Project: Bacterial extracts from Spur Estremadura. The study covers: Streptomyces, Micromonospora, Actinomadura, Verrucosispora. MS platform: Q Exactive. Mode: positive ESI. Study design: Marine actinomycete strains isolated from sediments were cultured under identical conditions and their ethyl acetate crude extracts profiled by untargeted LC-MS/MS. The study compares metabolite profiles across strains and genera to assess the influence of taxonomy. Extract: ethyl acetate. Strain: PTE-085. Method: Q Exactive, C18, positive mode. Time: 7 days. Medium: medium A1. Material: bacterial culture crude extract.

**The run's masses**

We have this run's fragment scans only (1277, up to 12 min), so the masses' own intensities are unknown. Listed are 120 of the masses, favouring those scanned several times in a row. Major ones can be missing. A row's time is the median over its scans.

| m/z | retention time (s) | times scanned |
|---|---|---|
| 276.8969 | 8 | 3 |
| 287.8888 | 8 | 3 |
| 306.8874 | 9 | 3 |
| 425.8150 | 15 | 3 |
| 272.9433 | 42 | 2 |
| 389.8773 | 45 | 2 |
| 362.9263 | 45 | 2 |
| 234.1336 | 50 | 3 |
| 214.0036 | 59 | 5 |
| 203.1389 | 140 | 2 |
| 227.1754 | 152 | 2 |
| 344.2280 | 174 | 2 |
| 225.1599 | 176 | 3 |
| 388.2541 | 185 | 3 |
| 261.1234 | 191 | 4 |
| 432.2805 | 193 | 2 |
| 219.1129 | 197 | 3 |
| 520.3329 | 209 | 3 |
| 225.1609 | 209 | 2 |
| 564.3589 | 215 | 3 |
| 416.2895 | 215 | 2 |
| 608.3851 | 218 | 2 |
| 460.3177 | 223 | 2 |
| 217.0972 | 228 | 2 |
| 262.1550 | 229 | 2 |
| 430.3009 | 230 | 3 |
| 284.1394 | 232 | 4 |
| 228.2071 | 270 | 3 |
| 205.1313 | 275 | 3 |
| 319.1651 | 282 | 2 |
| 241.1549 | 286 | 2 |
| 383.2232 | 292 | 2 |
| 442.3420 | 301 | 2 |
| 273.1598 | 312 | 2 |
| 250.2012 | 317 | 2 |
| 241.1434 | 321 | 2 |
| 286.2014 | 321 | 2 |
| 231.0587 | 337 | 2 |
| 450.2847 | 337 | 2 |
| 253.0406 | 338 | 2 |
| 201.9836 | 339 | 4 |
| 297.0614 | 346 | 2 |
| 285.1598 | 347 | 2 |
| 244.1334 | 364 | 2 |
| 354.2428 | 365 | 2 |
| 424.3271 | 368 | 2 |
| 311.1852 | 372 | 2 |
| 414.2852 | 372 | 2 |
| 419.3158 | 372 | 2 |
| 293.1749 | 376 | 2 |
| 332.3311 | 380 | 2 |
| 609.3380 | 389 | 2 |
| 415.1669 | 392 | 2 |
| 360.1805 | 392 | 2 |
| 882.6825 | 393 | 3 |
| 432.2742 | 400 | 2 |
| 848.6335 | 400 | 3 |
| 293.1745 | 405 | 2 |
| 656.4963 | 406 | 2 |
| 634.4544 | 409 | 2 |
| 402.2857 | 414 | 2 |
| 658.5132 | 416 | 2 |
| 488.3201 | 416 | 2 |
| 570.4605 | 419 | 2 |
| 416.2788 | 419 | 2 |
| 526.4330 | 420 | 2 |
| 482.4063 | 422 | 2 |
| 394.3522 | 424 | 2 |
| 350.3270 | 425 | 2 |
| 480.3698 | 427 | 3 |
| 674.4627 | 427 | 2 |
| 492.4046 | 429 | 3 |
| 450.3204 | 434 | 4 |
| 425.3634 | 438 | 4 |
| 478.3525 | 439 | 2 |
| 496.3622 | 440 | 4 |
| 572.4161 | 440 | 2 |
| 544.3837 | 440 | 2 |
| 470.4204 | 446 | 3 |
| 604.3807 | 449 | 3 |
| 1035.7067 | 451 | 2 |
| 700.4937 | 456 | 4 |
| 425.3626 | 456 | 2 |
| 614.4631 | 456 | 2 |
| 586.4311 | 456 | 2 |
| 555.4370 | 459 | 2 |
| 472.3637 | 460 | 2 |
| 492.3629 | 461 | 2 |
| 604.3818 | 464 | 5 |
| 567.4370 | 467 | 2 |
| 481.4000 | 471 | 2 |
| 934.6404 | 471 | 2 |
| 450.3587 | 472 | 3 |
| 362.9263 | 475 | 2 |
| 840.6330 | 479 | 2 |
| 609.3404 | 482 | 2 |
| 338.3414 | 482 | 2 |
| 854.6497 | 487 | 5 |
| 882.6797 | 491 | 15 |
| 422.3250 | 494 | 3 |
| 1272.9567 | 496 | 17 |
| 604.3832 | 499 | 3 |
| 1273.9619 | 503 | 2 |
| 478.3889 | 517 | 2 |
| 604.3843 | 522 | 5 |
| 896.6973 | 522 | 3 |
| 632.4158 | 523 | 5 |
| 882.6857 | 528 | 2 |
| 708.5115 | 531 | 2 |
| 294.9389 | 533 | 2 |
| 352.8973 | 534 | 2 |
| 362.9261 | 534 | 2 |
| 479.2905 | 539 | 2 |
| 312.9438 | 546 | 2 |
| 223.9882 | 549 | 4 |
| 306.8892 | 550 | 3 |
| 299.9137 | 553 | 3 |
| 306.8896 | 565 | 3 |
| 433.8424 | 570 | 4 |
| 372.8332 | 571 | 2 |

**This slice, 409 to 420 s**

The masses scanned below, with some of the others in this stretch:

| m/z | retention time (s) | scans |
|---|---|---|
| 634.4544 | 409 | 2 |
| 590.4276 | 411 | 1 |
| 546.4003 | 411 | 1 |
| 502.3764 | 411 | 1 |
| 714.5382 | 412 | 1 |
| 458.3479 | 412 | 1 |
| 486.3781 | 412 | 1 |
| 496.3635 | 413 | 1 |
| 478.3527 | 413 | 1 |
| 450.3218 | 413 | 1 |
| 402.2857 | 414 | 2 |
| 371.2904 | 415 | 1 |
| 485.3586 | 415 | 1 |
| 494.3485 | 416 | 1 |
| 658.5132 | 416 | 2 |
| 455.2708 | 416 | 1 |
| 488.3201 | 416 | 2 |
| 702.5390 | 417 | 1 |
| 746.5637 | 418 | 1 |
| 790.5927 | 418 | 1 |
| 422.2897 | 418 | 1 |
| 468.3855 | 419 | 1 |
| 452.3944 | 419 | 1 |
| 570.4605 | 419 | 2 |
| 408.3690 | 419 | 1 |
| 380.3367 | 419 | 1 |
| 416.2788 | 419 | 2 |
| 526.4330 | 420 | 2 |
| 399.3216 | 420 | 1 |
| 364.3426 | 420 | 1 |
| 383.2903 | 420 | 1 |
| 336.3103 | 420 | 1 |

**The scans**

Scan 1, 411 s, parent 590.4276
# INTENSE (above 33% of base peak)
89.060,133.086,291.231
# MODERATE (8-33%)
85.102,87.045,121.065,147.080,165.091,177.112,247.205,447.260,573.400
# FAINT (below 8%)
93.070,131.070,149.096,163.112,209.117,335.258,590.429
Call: Tentatively CCCCCCCCCc1ccc(OCCOCCOCCOCCOCCOCCOCCOCCO)cc1 or a related isomer (C31H56O9, [M+NH4]+). Likely class: Phenol ethers.
Chance of each structure for C31H56O9 [M+NH4]+: CCCCCCCCCc1ccc(OCCOCCOCCOCCOCCOCCOCCOCCO)cc1, p=30%; CCCCCCC(C)(C)c1ccc(OCCOCCOCCOCCOCCOCCOCCOCCO)cc1, p=20%; something else, p=50%
Peak formulas, by exact mass: 590.429 C31H60NO9+ precursor; 573.400 C31H57O9+; 447.260 C22H39O9+; 291.231 C19H31O2+; 247.205 C17H27O+; 209.117 C12H17O3+; 165.091 C10H13O2+; 163.112 C11H15O+; 149.096 C10H13O+; 147.080 C10H11O+; 131.070 C6H11O3+; 121.065 C8H9O+; 93.070 C7H9+; 87.045 C4H7O2+; 85.102 C6H13+

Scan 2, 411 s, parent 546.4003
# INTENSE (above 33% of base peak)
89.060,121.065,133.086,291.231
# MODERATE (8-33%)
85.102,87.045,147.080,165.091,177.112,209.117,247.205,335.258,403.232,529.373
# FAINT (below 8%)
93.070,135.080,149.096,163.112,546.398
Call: Tentatively CCCCCCCCCc1ccc(OCCOCCOCCOCCOCCOCCOCCO)cc1 or a related isomer (C29H52O8, [M+NH4]+).
Chance of each structure for C29H52O8 [M+NH4]+: CCCCCCCCCc1ccc(OCCOCCOCCOCCOCCOCCOCCO)cc1, p=22%; CCCCCCC(C)(C)c1ccc(OCCOCCOCCOCCOCCOCCOCCO)cc1, p=18%; something else, p=60%
Peak formulas, by exact mass: 546.398 C29H56NO8+ precursor; 529.373 C29H53O8+; 403.232 C20H35O8+; 291.231 C19H31O2+; 247.205 C17H27O+; 209.117 C12H17O3+; 165.091 C10H13O2+; 163.112 C11H15O+; 149.096 C10H13O+; 147.080 C10H11O+; 135.080 C9H11O+; 121.065 C8H9O+; 93.070 C7H9+; 87.045 C4H7O2+; 85.102 C6H13+

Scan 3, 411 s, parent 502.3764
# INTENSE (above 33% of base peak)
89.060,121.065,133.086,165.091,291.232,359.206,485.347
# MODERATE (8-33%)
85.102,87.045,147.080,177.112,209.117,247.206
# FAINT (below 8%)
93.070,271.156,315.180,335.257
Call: Likely formula C27H48O7 ([M+NH4]+, ion C27H52NO7+).
Chance of each structure for C27H48O7 [M+NH4]+: CCCCCCC(C)(C)c1ccc(OCCOCCOCCOCCOCCOCCO)cc1, p=21%; CCCCCCCCCc1ccc(OCCOCCOCCOCCOCCOCCO)cc1, p=14%; something else, p=65%
Peak formulas, by exact mass: 485.347 C27H49O7+; 359.206 C18H31O7+; 315.180 C16H27O6+; 271.156 C14H23O5+; 247.206 C17H27O+; 209.117 C12H17O3+; 165.091 C10H13O2+; 147.080 C10H11O+; 121.065 C8H9O+; 93.070 C7H9+; 87.045 C4H7O2+; 85.102 C6H13+

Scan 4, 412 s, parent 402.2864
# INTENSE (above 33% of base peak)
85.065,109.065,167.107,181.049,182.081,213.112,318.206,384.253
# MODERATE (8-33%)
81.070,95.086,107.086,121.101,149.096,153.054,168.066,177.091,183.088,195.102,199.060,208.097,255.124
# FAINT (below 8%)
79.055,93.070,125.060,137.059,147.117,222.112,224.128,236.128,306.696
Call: Composition C21H40NO6+; not identified further. This scan alone may not settle the call.
Peak formulas, by exact mass: 384.253 C21H36O6+•; 318.206 C19H28NO3+; 213.112 C11H17O4+; 208.097 C11H14NO3+; 199.060 C9H11O5+; 195.102 C11H15O3+; 183.088 C9H13NO3+•; 182.081 C9H12NO3+; 181.049 C9H9O4+; 177.091 C11H13O2+; 168.066 C8H10NO3+; 167.107 C10H15O2+; 153.054 C8H9O3+; 149.096 C10H13O+; 147.117 C11H15+; 137.059 C8H9O2+; 125.060 C7H9O2+; 121.101 C9H13+; 109.065 C7H9O+; 107.086 C8H11+; 95.086 C7H11+; 93.070 C7H9+; 85.065 C5H9O+; 81.070 C6H9+; 79.055 C6H7+

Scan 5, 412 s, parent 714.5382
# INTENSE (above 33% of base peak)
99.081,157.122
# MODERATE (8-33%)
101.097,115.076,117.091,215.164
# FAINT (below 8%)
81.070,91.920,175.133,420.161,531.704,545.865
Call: Tentative composition C36H76NO12+.
Chance of each structure for C36H72O12 [M+NH4]+: C=CCOCC(C)OCC(C)OCC(C)OCC(C)OCC(C)OCC(C)OCC(C)OCC(C)OCC(C)OCC(C)OCC(C)O (in silico), p=17%; something else, p=83%
Peak formulas, by exact mass: 215.164 C12H23O3+; 175.133 C9H19O3+; 157.122 C9H17O2+; 117.091 C6H13O2+; 115.076 C6H11O2+; 101.097 C6H13O+; 99.081 C6H11O+; 81.070 C6H9+

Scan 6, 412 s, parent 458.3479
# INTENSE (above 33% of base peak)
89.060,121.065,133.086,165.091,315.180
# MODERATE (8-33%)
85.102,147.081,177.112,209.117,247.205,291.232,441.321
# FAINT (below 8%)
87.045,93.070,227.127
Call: Likely formula C25H44O6 ([M+NH4]+, ion C25H48NO6+). Likely class: Benzene and substituted derivatives.
Chance of each structure for C25H44O6 [M+NH4]+: CCCCCCC(C)(C)c1ccc(OCCOCCOCCOCCOCCO)cc1, p=28%; CCCCCCCCCc1ccc(OCCOCCOCCOCCOCCO)cc1, p=14%; something else, p=58%
Peak formulas, by exact mass: 441.321 C25H45O6+; 315.180 C16H27O6+; 247.205 C17H27O+; 227.127 C12H19O4+; 209.117 C12H17O3+; 165.091 C10H13O2+; 147.081 C10H11O+; 121.065 C8H9O+; 93.070 C7H9+; 87.045 C4H7O2+; 85.102 C6H13+

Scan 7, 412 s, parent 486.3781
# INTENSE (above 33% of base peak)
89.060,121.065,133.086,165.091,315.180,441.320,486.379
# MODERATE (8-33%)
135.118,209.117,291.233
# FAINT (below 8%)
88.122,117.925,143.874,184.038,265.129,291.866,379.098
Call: Likely formula C27H48O6 ([M+NH4]+, ion C27H52NO6+).
Peak formulas, by exact mass: 486.379 C27H52NO6+ precursor; 441.320 C25H45O6+; 315.180 C16H27O6+; 209.117 C12H17O3+; 165.091 C10H13O2+; 135.118 C10H15+; 121.065 C8H9O+

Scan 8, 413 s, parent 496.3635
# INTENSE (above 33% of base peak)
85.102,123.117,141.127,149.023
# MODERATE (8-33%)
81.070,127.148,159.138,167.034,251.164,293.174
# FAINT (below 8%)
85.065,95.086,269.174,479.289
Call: Tentative composition C28H50NO6+. This scan alone may not settle the call.
Peak formulas, by exact mass: 293.174 C17H25O4+; 269.174 C15H25O4+; 251.164 C15H23O3+; 167.034 C8H7O4+; 159.138 C9H19O2+; 149.023 C8H5O3+; 141.127 C9H17O+; 127.148 C9H19+; 123.117 C9H15+; 95.086 C7H11+; 85.102 C6H13+; 85.065 C5H9O+; 81.070 C6H9+

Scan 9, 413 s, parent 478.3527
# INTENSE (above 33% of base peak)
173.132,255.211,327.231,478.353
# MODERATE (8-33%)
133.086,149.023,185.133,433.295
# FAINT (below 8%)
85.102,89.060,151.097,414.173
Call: Likely formula C28H44O5 ([M+NH4]+, ion C28H48NO5+). Likely class: Prenol lipids.
Chance of each structure for C28H44O5 [M+NH4]+: CCOCCOCCOCCOC(=O)C1(C)CCCC2(C)c3ccc(C(C)C)cc3CCC12 (in silico), p=20%; something else, p=80%
Peak formulas, by exact mass: 478.353 C28H48NO5+ precursor; 433.295 C26H41O5+; 255.211 C19H27+; 185.133 C14H17+; 173.132 C13H17+; 151.097 C6H15O4+; 149.023 C8H5O3+; 85.102 C6H13+

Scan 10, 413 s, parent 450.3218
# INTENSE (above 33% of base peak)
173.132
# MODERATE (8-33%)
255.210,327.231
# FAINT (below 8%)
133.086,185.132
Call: Likely CC(C)c1ccc2c(c1)CCC1C(C)(C(=O)OCCOCCOCCO)CCCC21C (C26H40O5, [M+NH4]+).
Chance of each structure for C26H40O5 [M+NH4]+: CC(C)c1ccc2c(c1)CCC1C(C)(C(=O)OCCOCCOCCO)CCCC21C, p=75%; something else, p=25%
Peak formulas, by exact mass: 255.210 C19H27+ from *C1(C)CCCC2(C)c3ccc(C(C)C)cc3CCC12; 185.132 C14H17+; 173.132 C13H17+

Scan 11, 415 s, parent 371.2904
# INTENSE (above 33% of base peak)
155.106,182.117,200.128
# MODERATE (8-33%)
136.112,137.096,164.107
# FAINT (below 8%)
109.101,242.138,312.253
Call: Likely formula C20H35NO4 ([M+NH4]+, ion C20H39N2O4+).
Peak formulas, by exact mass: 312.253 C18H34NO3+; 242.138 C12H20NO4+; 200.128 C10H18NO3+; 182.117 C10H16NO2+; 164.107 C10H14NO+; 155.106 C9H15O2+; 137.096 C9H13O+; 136.112 C9H14N+; 109.101 C8H13+

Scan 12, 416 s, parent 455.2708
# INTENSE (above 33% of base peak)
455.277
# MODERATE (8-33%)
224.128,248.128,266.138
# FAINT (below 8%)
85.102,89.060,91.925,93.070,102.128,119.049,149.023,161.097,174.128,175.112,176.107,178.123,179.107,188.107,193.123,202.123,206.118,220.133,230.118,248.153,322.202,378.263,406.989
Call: Fragments with one fitting formula: 174.128 C12H16N+, 102.128 C6H16N+, 85.102 C6H13+.

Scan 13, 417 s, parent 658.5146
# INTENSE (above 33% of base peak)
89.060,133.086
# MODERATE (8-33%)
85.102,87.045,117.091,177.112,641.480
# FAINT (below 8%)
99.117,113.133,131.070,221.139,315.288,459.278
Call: Likely formula C33H68O11 ([M+NH4]+, ion C33H72NO11+). Likely class: Organooxygen compounds.
Chance of each structure for C33H68O11 [M+NH4]+: C13-Alcohol-10-ethoxylate, CCCCCCCCCCCCCOCCOCCOCCOCCOCCOCCOCCOCCOCCOCCO, p=22%; CCCCCCCCCCCC(C)OCCOCCOCCOCCOCCOCCOCCOCCOCCOCCO, p=20%; CC(C)CCCCCCCCCCOCCOCCOCCOCCOCCOCCOCCOCCOCCOCCO, p=5%; something else, p=53%
Peak formulas, by exact mass: 641.480 C33H69O11+; 459.278 C20H43O11+; 315.288 C19H39O3+; 221.139 C10H21O5+; 177.112 C8H17O4+; 133.086 C6H13O3+; 131.070 C6H11O3+; 117.091 C6H13O2+; 113.133 C8H17+; 99.117 C7H15+; 89.060 C4H9O2+; 87.045 C4H7O2+; 85.102 C6H13+

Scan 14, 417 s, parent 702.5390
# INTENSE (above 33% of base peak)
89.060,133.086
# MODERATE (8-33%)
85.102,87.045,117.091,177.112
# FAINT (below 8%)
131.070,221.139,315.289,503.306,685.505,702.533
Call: Tentative composition C35H76NO12+.
Chance of each structure for C35H72O12 [M+NH4]+: CCCCCCCCCCCCCOCCOCCOCCOCCOCCOCCOCCOCCOCCOCCOCCO, p=41%; something else, p=59%
Peak formulas, by exact mass: 702.533 C35H76NO12+ precursor; 685.505 C35H73O12+; 503.306 C22H47O12+; 315.289 C19H39O3+; 221.139 C10H21O5+; 177.112 C8H17O4+; 133.086 C6H13O3+; 131.070 C6H11O3+; 117.091 C6H13O2+; 89.060 C4H9O2+; 87.045 C4H7O2+; 85.102 C6H13+

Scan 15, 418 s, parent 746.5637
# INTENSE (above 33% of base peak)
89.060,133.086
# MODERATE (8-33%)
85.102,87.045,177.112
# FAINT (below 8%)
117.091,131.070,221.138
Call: Tentatively CCCCCCCCCCCCCOCCOCCOCCOCCOCCOCCOCCOCCOCCOCCOCCOCCO or a related isomer (C37H76O13, [M+NH4]+).
Chance of each structure for C37H76O13 [M+NH4]+: CCCCCCCCCCCCCOCCOCCOCCOCCOCCOCCOCCOCCOCCOCCOCCOCCO, p=37%; CC(C)CCCCCCCCCCOCCOCCOCCOCCOCCOCCOCCOCCOCCOCCOCCOCCO, p=4%; something else, p=59%
Peak formulas, by exact mass: 221.138 C10H21O5+; 177.112 C8H17O4+; 133.086 C6H13O3+; 131.070 C6H11O3+; 117.091 C6H13O2+; 89.060 C4H9O2+; 87.045 C4H7O2+; 85.102 C6H13+

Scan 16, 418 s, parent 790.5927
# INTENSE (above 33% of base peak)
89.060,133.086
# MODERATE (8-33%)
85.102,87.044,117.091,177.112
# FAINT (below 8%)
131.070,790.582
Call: Likely formula C39H80O14 ([M+NH4]+, ion C39H84NO14+).
Peak formulas, by exact mass: 790.582 C39H84NO14+ precursor; 177.112 C8H17O4+; 133.086 C6H13O3+; 131.070 C6H11O3+; 117.091 C6H13O2+; 89.060 C4H9O2+; 87.044 C4H7O2+; 85.102 C6H13+

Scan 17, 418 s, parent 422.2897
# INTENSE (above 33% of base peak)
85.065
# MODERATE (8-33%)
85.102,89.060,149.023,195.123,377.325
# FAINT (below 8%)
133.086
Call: Likely formula C24H36O5 ([M+NH4]+, ion C24H40NO5+).
Peak formulas, by exact mass: 195.123 C8H19O5+; 149.023 C8H5O3+; 85.102 C6H13+; 85.065 C5H9O+

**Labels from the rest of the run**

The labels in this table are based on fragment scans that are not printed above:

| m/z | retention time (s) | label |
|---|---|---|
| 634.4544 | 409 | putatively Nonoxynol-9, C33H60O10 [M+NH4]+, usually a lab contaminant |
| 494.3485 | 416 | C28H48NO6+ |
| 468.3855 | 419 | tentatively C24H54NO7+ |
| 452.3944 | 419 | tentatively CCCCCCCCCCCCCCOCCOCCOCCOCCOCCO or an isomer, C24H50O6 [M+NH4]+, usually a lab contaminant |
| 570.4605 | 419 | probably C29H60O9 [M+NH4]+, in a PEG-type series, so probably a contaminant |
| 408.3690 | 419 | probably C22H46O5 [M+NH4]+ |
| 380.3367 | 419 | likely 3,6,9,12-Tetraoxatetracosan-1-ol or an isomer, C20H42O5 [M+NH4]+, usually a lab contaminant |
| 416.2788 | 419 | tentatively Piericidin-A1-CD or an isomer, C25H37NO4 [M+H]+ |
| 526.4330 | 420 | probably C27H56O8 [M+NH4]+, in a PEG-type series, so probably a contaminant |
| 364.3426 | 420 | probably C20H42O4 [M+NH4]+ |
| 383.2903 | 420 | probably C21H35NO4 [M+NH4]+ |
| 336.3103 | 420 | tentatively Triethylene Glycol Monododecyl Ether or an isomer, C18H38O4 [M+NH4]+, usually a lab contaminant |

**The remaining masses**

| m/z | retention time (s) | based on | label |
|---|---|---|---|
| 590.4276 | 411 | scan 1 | tentatively CCCCCCCCCc1ccc(OCCOCCOCCOCCOCCOCCOCCOCCO)cc1 or an isomer, C31H56O9 [M+NH4]+, usually a lab contaminant |
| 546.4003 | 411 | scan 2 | tentatively CCCCCCCCCc1ccc(OCCOCCOCCOCCOCCOCCOCCO)cc1 or an isomer, C29H52O8 [M+NH4]+, usually a lab contaminant |
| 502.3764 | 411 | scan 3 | probably C27H48O7 [M+NH4]+, in a PEG-type series, so probably a contaminant |
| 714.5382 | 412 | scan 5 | tentatively C36H76NO12+ |
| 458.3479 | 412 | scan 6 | probably C25H44O6 [M+NH4]+, in a PEG-type series, so probably a contaminant |
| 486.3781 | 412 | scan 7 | probably C27H48O6 [M+NH4]+ |
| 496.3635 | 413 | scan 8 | tentatively C28H50NO6+ |
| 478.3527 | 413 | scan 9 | probably C28H44O5 [M+NH4]+ |
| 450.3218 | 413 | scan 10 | likely CC(C)c1ccc2c(c1)CCC1C(C)(C(=O)OCCOCCOCCO)CCCC21C, C26H40O5 [M+NH4]+, usually a lab contaminant |
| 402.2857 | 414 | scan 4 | probably C21H40NO6+ |
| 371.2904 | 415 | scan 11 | probably C20H35NO4 [M+NH4]+ |
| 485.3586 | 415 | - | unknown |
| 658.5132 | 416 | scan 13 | probably C33H68O11 [M+NH4]+ |
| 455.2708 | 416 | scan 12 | unknown |
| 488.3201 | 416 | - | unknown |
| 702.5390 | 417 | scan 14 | tentatively C35H76NO12+ |
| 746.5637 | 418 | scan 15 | tentatively CCCCCCCCCCCCCOCCOCCOCCOCCOCCOCCOCCOCCOCCOCCOCCOCCO or an isomer, C37H76O13 [M+NH4]+, usually a lab contaminant |
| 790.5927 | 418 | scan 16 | probably C39H80O14 [M+NH4]+ |
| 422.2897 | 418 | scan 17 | probably C24H36O5 [M+NH4]+ |
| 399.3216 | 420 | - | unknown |